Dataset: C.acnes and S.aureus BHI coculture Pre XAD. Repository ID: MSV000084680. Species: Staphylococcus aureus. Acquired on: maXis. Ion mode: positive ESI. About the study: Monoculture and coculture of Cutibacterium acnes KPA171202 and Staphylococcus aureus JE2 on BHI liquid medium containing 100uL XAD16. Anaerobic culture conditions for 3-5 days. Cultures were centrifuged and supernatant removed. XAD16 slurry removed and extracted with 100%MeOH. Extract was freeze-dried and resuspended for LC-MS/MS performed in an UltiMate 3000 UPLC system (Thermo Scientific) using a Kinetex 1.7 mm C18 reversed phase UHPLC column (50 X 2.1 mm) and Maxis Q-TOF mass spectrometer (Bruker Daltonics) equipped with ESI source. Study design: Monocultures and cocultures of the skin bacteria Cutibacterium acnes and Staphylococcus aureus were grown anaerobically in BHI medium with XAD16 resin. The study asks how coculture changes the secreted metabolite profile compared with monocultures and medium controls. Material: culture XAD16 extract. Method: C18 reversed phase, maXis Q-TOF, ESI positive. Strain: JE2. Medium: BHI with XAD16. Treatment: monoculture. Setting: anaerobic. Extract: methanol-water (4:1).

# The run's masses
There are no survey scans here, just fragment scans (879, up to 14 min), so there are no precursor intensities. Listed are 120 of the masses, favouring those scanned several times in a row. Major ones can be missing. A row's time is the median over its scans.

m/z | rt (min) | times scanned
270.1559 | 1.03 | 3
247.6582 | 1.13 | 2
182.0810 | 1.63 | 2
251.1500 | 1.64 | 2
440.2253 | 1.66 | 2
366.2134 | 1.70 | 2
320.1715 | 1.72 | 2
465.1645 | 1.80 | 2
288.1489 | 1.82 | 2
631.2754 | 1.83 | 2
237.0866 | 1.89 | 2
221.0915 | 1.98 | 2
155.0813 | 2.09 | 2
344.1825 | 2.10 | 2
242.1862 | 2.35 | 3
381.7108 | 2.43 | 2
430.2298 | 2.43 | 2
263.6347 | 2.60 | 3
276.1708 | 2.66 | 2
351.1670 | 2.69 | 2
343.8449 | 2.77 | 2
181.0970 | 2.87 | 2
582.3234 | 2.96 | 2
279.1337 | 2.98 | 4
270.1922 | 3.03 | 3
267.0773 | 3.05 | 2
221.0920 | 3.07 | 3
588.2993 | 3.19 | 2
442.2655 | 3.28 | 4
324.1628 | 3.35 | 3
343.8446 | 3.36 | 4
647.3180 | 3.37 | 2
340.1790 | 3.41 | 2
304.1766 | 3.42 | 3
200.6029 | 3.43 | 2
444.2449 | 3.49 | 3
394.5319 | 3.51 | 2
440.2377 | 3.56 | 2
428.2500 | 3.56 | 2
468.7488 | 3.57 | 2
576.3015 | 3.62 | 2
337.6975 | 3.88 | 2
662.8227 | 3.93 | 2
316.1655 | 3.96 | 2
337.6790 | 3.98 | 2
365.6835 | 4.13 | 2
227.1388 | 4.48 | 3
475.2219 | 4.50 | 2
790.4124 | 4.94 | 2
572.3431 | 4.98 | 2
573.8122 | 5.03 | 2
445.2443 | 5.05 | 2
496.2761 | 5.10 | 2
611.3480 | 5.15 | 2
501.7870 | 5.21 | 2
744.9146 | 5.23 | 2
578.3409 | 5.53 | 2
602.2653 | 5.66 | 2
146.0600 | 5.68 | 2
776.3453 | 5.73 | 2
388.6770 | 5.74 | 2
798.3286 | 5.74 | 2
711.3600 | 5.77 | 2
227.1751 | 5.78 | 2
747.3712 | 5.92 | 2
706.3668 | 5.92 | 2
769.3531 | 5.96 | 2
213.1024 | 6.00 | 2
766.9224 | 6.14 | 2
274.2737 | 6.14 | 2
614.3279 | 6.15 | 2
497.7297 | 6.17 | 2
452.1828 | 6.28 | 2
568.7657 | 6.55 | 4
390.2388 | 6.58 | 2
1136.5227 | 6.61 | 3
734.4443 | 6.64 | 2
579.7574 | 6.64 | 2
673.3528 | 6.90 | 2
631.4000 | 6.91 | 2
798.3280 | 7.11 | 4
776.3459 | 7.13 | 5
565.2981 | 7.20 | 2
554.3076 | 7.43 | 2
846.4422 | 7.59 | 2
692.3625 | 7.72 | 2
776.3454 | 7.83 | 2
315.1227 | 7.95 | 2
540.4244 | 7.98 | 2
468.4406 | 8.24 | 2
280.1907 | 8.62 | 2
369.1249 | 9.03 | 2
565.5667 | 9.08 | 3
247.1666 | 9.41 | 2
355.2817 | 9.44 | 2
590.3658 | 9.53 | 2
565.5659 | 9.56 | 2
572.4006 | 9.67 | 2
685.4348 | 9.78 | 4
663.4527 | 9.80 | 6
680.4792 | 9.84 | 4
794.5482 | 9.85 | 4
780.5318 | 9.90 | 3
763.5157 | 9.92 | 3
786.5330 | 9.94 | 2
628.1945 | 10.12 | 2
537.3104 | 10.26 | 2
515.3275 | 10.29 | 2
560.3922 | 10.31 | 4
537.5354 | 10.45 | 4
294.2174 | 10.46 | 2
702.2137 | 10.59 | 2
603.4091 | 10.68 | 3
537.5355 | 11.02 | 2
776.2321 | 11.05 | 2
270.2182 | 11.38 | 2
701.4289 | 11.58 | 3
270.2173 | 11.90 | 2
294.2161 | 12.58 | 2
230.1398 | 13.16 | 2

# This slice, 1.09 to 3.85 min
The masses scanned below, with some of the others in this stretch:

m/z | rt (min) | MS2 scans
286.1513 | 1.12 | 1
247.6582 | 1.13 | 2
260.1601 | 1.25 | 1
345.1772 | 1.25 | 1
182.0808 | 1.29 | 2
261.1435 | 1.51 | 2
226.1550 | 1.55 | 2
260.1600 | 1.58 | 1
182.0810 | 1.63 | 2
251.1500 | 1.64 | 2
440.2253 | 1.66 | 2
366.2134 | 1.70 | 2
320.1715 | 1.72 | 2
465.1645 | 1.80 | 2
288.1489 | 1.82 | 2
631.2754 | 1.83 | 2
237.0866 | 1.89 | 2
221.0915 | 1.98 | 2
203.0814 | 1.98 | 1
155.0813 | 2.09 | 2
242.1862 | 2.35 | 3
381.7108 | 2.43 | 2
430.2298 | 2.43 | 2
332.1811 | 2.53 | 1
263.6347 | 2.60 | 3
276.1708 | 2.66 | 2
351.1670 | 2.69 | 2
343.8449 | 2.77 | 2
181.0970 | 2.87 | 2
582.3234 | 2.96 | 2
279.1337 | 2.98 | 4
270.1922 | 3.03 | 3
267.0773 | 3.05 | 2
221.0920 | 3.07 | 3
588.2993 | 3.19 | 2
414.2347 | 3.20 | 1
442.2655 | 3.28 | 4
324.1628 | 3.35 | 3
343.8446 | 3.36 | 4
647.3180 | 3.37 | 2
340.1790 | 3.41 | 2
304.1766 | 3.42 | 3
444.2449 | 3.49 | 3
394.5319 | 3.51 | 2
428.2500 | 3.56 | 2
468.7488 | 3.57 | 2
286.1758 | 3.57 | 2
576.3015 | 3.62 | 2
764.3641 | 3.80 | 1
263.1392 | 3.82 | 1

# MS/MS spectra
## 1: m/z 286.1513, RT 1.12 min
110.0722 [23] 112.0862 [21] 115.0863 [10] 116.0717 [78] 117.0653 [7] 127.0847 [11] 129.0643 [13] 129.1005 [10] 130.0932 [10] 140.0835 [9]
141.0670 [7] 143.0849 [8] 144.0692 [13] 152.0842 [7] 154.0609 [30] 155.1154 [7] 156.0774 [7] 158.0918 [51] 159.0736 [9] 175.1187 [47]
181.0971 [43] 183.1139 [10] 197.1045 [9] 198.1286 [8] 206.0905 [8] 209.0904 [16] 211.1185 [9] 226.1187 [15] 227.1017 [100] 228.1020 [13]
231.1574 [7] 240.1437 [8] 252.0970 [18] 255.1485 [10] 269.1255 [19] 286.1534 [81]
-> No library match. No confident formula. Mass differences fit NH3 to 269.1255. Fragments with one fitting formula: 154.0609 C6H8N3O2+, 143.0849 C11H11+, 117.0653 C4H9N2O2+, 115.0863 C5H11N2O+.

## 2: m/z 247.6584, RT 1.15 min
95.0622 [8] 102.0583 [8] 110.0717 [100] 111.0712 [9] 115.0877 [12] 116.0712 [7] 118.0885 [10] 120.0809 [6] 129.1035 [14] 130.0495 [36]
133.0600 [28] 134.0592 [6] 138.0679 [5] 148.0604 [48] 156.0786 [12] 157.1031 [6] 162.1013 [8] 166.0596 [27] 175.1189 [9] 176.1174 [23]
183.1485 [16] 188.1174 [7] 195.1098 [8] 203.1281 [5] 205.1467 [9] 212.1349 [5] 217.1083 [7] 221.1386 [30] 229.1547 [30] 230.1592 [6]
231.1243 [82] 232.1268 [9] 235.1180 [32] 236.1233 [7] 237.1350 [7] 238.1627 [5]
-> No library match. No confident formula.

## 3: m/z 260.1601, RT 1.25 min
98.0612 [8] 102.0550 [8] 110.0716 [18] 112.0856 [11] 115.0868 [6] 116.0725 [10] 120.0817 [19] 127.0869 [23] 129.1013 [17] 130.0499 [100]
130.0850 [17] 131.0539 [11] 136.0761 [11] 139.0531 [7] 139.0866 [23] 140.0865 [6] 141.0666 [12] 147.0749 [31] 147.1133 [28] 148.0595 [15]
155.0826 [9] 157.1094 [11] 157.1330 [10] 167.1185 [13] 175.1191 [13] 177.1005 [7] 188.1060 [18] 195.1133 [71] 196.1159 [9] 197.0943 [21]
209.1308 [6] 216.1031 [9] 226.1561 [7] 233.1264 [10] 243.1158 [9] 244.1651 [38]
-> C11H22N3O4+; most likely C11H21N3O4 as [M+H]+. No structure assigned. Class: Carboxylic acids and derivatives. This scan alone may not settle the call.
Peaks: 195.1133: C10H15N2O2+ | 167.1185: C9H15N2O+ | 157.1330: C8H17N2O+ | 148.0595: C5H10NO4+ | 147.1133: C6H15N2O2+ | 141.0666: C6H9N2O2+ | 139.0866: C7H11N2O+ | 136.0761: C8H10NO+ | 130.0499: C5H8NO3+ | 129.1013: C6H13N2O+ | 127.0869: C6H11N2O+ | 120.0817: C8H10N+ | 115.0868: C5H11N2O+ | 110.0716: C5H8N3+ | 102.0550: C4H8NO2+

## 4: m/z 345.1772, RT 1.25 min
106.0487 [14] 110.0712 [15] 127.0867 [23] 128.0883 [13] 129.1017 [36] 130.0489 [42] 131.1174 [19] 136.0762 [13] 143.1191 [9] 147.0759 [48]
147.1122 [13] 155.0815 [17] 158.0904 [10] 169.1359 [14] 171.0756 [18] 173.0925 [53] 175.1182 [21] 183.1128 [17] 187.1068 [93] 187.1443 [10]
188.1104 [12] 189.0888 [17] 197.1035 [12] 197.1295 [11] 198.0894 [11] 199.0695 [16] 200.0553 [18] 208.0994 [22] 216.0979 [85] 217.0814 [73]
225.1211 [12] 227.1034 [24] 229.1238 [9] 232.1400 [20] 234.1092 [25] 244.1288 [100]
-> Best ion formula, uncertain: C14H25N4O6+.
Peaks: 244.1288: C10H18N3O4+ | 234.1092: C8H16N3O5+ | 227.1034: C10H15N2O4+ | 217.0814: C8H13N2O5+ | 216.0979: C8H14N3O4+ | 200.0553: C8H10NO5+ | 197.1295: C10H17N2O2+ | 197.1035: C8H13N4O2+ | 189.0888: C10H11N3O+• | 187.1443: C9H19N2O2+ | 187.1068: C8H15N2O3+ | 183.1128: C9H15N2O2+ | 175.1182: C6H15N4O2+ | 173.0925: C7H13N2O3+ | 171.0756: C7H11N2O3+ | 155.0815: C7H11N2O2+ | 147.1122: C6H15N2O2+ | 147.0759: C5H11N2O3+ | 136.0762: C8H10NO+ | 131.1174: C6H15N2O+ | 129.1017: C6H13N2O+ | 127.0867: C6H11N2O+ | 110.0712: C5H8N3+

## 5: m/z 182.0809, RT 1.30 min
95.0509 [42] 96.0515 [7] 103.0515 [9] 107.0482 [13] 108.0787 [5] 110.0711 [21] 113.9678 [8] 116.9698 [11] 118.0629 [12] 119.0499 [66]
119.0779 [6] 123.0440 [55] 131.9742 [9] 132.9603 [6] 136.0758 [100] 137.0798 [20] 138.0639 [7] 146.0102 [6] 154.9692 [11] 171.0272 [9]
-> [M+H]+ of C9H11NO3; best candidate, uncertain: Tyrosine, NC(Cc1ccc(O)cc1)C(=O)O. The call may need more than this one scan.
Candidates for C9H11NO3 [M+H]+, with the chance of each: Tyrosine, NC(Cc1ccc(O)cc1)C(=O)O: 0.62 | other: 0.38
Peaks: 136.0758: C8H10NO+ | 123.0440: C7H7O2+ | 119.0499: C8H7O+ | 107.0482: C7H7O+

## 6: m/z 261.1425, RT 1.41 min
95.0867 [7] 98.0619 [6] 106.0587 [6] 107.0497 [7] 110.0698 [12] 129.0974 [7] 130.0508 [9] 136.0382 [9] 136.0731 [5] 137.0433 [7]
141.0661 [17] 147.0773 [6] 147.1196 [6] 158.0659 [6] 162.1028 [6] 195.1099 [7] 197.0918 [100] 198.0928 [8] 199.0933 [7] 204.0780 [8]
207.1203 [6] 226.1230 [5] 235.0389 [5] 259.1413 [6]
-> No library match. No confident formula. Fragments with one fitting formula: 162.1028 C9H12N3+.

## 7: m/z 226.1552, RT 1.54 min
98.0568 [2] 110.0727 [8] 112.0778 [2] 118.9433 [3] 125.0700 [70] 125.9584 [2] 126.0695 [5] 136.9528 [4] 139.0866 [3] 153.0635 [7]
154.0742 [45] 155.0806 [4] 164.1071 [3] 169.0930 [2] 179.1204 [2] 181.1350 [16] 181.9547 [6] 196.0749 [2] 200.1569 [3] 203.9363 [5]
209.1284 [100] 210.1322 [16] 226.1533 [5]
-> Best ion formula, uncertain: C11H20N3O2+. This scan alone may not settle the call.
Peaks: 226.1533: precursor | 209.1284: C11H17N2O2+ | 154.0742: C7H10N2O2+• | 125.0700: C6H9N2O+

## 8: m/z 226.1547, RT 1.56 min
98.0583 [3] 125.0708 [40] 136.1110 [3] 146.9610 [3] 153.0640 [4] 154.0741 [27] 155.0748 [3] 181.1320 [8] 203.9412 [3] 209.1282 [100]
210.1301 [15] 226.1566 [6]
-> Best ion formula, uncertain: C11H20N3O2+. This scan alone may not settle the call.
Peaks: 226.1566: precursor | 209.1282: C11H17N2O2+ | 154.0741: C7H10N2O2+• | 125.0708: C6H9N2O+

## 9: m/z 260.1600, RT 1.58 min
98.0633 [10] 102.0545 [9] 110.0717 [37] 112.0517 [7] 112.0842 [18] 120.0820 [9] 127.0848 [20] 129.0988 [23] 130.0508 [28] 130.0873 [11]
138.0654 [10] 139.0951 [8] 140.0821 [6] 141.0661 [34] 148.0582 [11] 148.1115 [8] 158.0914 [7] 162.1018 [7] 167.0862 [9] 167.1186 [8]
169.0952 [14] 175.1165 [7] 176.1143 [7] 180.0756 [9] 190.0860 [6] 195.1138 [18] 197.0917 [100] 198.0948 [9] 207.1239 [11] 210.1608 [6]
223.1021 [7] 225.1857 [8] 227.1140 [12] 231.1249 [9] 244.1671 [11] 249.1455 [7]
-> Best ion formula, uncertain: C11H22N3O4+. This scan alone may not settle the call.
Peaks: 197.0917: C9H13N2O3+ | 167.1186: C9H15N2O+ | 162.1018: C9H12N3+ | 148.1115: C10H14N+ | 141.0661: C6H9N2O2+ | 140.0821: C6H10N3O+ | 138.0654: C6H8N3O+ | 130.0508: C5H8NO3+ | 110.0717: C5H8N3+ | 102.0545: C4H8NO2+

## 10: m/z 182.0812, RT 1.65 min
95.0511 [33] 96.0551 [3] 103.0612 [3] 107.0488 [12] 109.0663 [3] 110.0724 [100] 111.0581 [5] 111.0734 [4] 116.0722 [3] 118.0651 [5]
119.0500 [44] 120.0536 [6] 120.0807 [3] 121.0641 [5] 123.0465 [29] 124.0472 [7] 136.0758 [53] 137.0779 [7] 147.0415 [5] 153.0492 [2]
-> Best ion formula, uncertain: C9H12NO3+. This scan alone may not settle the call.
Candidates for C9H11NO3 [M+H]+, with the chance of each: Tyrosine, NC(Cc1ccc(O)cc1)C(=O)O: 0.15 | o-Tyrosine, NC(Cc1ccccc1O)C(=O)O: 0.03 | other: 0.82
Peaks: 136.0758: C8H10NO+ | 121.0641: C8H9O+ | 119.0500: C8H7O+ | 118.0651: C8H8N+ | 107.0488: C7H7O+

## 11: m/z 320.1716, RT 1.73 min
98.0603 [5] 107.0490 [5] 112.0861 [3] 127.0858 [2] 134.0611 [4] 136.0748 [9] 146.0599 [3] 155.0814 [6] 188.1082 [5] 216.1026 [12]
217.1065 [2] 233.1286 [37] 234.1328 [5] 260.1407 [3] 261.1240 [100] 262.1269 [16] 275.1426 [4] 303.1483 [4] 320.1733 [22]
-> [M+H]+ of C15H21N5O3; a weak lead is N=C(N)NCCCC1NC(=O)C(Cc2ccc(O)cc2)NC1=O or something close to it.
Peaks: 320.1733: precursor | 261.1240: C14H17N2O3+ | 233.1286: C13H17N2O2+ | 216.1026: C13H14NO2+ | 155.0814: C7H11N2O2+ | 107.0490: C7H7O+ | 98.0603: C5H8NO+

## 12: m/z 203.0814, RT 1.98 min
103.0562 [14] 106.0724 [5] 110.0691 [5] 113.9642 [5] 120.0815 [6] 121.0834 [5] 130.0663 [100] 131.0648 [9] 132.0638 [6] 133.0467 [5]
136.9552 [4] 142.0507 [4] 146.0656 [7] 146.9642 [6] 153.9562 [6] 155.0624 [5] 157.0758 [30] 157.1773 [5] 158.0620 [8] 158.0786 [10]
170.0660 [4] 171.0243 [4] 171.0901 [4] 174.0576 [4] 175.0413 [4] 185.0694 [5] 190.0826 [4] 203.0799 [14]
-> Composition C11H11N2O2+; not identified further. This scan alone may not settle the call.

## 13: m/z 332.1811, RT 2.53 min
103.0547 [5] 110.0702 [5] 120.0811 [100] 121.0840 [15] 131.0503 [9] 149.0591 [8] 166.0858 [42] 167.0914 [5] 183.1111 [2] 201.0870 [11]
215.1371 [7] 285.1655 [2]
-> Best ion formula, uncertain: C14H26N3O6+. This scan alone may not settle the call.
Candidates for C14H25N3O6 [M+H]+, with the chance of each: Ile-Glu-Ala, CCC(C)C(N)C(=O)NC(CCC(=O)O)C(=O)NC(C)C(=O)O: 0.08 | Glu-Ala-Leu, CC(C)CC(NC(=O)C(C)NC(=O)C(N)CCC(=O)O)C(=O)O: 0.05 | Ala-Glu-Ile, CCC(C)C(NC(=O)C(CCC(=O)O)NC(=O)C(C)N)C(=O)O: 0.05 | other: 0.82
Peaks: 201.0870: C8H13N2O4+ | 166.0858: C9H12NO2+ | 149.0591: C9H9O2+ | 120.0811: C8H10N+ | 103.0547: C8H7+

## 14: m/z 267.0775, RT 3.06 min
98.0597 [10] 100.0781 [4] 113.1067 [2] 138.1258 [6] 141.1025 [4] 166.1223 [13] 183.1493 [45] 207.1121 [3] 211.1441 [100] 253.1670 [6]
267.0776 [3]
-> Composition C10H16N2NaO3S+; not identified further. Another ion of the same compound would help confirm this. Some main peaks are unassigned, so the spectrum may be mixed.

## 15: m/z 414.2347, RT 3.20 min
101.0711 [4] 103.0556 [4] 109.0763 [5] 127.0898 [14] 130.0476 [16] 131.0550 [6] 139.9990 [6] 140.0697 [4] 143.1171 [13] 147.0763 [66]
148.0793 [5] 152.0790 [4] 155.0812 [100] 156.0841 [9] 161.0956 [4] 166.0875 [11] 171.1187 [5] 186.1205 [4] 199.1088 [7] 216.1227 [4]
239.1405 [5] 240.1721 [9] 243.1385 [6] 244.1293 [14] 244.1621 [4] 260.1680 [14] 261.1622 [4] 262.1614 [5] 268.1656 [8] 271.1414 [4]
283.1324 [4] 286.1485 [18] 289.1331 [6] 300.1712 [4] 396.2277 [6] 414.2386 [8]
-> Best ion formula, uncertain: C18H32N5O6+. This scan alone may not settle the call.
Peaks: 414.2386: precursor | 300.1712: C17H22N3O2+ | 268.1656: C13H22N3O3+ | 244.1293: C10H18N3O4+ | 216.1227: C10H18NO4+ | 155.0812: C7H11N2O2+ | 147.0763: C5H11N2O3+ | 143.1171: C7H15N2O+ | 109.0763: C6H9N2+ | 101.0711: C4H9N2O+

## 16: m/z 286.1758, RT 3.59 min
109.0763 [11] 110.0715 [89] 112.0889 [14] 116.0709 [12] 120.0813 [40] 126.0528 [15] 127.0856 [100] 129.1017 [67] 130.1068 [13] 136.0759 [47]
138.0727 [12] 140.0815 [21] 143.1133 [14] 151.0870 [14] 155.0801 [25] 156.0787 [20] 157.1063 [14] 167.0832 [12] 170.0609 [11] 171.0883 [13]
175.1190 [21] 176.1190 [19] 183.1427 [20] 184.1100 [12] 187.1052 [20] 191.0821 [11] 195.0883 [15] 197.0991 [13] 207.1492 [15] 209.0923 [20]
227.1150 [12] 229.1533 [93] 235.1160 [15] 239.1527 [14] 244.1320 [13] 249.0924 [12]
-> C13H24N3O4+; most likely C13H23N3O4 as [M+H]+. No structure assigned. This scan alone may not settle the call.
Candidates for C13H23N3O4 [M+H]+, with the chance of each: Gly-Pro-Ile, CCC(C)C(NC(=O)C1CCCN1C(=O)CN)C(=O)O: 0.13 | Gly-Pro-Leu, CC(C)CC(NC(=O)C1CCCN1C(=O)CN)C(=O)O: 0.07 | other: 0.80
Peaks: 227.1150: C11H17NO4+• | 209.0923: C10H13N2O3+ | 207.1492: C12H19N2O+ | 195.0883: C10H13NO3+• | 191.0821: C10H11N2O2+ | 176.1190: C10H14N3+ | 151.0870: C8H11N2O+ | 140.0815: C6H10N3O+ | 136.0759: C8H10NO+ | 129.1017: C6H13N2O+ | 127.0856: C6H11N2O+ | 120.0813: C8H10N+ | 116.0709: C5H10NO2+ | 110.0715: C5H8N3+ | 109.0763: C6H9N2+

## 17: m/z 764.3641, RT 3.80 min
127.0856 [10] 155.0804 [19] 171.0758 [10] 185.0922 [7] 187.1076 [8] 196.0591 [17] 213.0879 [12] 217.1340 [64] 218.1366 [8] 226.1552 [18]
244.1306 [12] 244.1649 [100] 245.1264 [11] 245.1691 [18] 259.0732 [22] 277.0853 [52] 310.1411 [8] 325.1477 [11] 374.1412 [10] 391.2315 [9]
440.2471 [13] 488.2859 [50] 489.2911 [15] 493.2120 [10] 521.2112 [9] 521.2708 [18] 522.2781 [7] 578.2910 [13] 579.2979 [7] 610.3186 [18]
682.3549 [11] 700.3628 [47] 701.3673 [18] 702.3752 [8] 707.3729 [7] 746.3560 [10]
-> C35H54N7O10S+; most likely C35H53N7O10S as [M+H]+. No structure assigned. This scan alone may not settle the call.
Candidates for C35H53N7O10S [M+H]+, with the chance of each: CS(=O)CCC(NC(=O)C(N)CCC(=O)O)C(=O)N1CCCC1C(=O)NC(Cc1ccccc1)C(=O)N1CCCC1C(=O)NC(CCCCN)C(=O)O (in silico): 0.19 | other: 0.81
Peaks: 746.3560: C35H52N7O9S+ | 682.3549: C34H48N7O8+ | 244.1649: C11H22N3O3+ | 244.1306: C11H14N7+ | 226.1552: C11H20N3O2+ | 217.1340: C13H17N2O+ | 196.0591: C7H8N4O3+• | 187.1076: C8H15N2O3+ | 185.0922: C8H13N2O3+ | 171.0758: C7H11N2O3+ | 155.0804: C5H9N5O+•

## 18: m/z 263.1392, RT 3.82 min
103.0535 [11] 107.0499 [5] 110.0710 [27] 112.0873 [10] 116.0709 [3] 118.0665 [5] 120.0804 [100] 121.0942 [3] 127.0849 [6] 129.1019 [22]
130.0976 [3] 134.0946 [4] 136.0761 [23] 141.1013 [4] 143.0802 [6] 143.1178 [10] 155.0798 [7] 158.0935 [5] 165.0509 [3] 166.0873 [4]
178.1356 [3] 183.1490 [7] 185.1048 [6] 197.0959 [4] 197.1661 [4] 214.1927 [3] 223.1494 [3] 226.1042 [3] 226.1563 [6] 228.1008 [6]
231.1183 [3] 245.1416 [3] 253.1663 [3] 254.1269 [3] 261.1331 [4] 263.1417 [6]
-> Best ion formula, uncertain: C14H19N2O3+. Class: Carboxylic acids and derivatives. Possibly formed in the source.
Peaks: 263.1417: precursor | 143.1178: C7H15N2O+ | 136.0761: C8H10NO+ | 129.1019: C6H13N2O+ | 120.0804: C8H10N+ | 107.0499: C7H7O+ | 103.0535: C8H7+

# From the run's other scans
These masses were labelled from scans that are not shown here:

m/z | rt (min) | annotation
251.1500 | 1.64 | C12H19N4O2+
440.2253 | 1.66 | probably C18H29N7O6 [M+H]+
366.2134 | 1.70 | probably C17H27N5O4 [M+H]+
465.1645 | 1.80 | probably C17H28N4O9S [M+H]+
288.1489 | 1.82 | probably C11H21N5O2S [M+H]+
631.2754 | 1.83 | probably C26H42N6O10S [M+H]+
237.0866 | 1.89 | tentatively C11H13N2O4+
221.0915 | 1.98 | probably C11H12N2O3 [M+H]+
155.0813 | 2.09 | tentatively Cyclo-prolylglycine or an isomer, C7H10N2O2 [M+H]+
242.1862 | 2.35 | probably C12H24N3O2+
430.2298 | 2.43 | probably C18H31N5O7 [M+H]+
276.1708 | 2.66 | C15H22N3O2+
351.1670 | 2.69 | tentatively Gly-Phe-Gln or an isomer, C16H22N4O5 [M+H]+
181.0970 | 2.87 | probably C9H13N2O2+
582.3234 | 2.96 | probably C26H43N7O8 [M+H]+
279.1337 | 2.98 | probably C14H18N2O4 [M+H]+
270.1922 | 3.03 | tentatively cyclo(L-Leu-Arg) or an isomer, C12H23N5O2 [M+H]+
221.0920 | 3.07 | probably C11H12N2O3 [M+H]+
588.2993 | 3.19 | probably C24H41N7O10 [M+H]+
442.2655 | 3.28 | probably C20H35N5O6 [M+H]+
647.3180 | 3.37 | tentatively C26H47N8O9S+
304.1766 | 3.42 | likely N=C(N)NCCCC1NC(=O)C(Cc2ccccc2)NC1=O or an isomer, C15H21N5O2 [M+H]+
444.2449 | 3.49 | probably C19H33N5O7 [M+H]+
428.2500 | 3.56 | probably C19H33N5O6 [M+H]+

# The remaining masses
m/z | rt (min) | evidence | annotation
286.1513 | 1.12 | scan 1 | unassigned
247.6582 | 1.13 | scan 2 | unassigned
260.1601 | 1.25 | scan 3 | probably C11H21N3O4 [M+H]+
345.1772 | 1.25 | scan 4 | tentatively C14H25N4O6+
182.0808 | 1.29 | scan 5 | tentatively Tyrosine, C9H11NO3 [M+H]+
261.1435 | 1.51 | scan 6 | unassigned
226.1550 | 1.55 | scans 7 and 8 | tentatively C11H20N3O2+
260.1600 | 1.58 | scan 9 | tentatively C11H22N3O4+
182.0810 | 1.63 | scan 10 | tentatively C9H12NO3+
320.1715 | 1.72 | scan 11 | tentatively N=C(N)NCCCC1NC(=O)C(Cc2ccc(O)cc2)NC1=O or an isomer, C15H21N5O3 [M+H]+
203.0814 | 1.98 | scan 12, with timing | probably [M+H-H2O]+ of the molecule that gives 221.0915 (C11H12N2O3)
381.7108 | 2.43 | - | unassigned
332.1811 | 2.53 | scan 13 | tentatively C14H26N3O6+
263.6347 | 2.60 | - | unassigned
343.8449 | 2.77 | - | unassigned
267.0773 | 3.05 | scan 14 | probably C10H16N2NaO3S+ (the spectrum may be mixed)
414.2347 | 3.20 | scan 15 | tentatively C18H32N5O6+
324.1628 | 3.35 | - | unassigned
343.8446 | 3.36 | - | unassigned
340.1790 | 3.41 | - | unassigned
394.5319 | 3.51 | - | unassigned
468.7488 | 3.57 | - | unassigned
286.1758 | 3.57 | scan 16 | probably C13H23N3O4 [M+H]+
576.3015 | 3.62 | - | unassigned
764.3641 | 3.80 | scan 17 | probably C35H53N7O10S [M+H]+
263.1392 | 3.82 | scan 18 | tentatively C14H19N2O3+

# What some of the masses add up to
- At 1.98 min, 2 masses probably come from one molecule, C11H12N2O3: 221.0915 [M+H]+ and 203.0814 [M+H-H2O]+.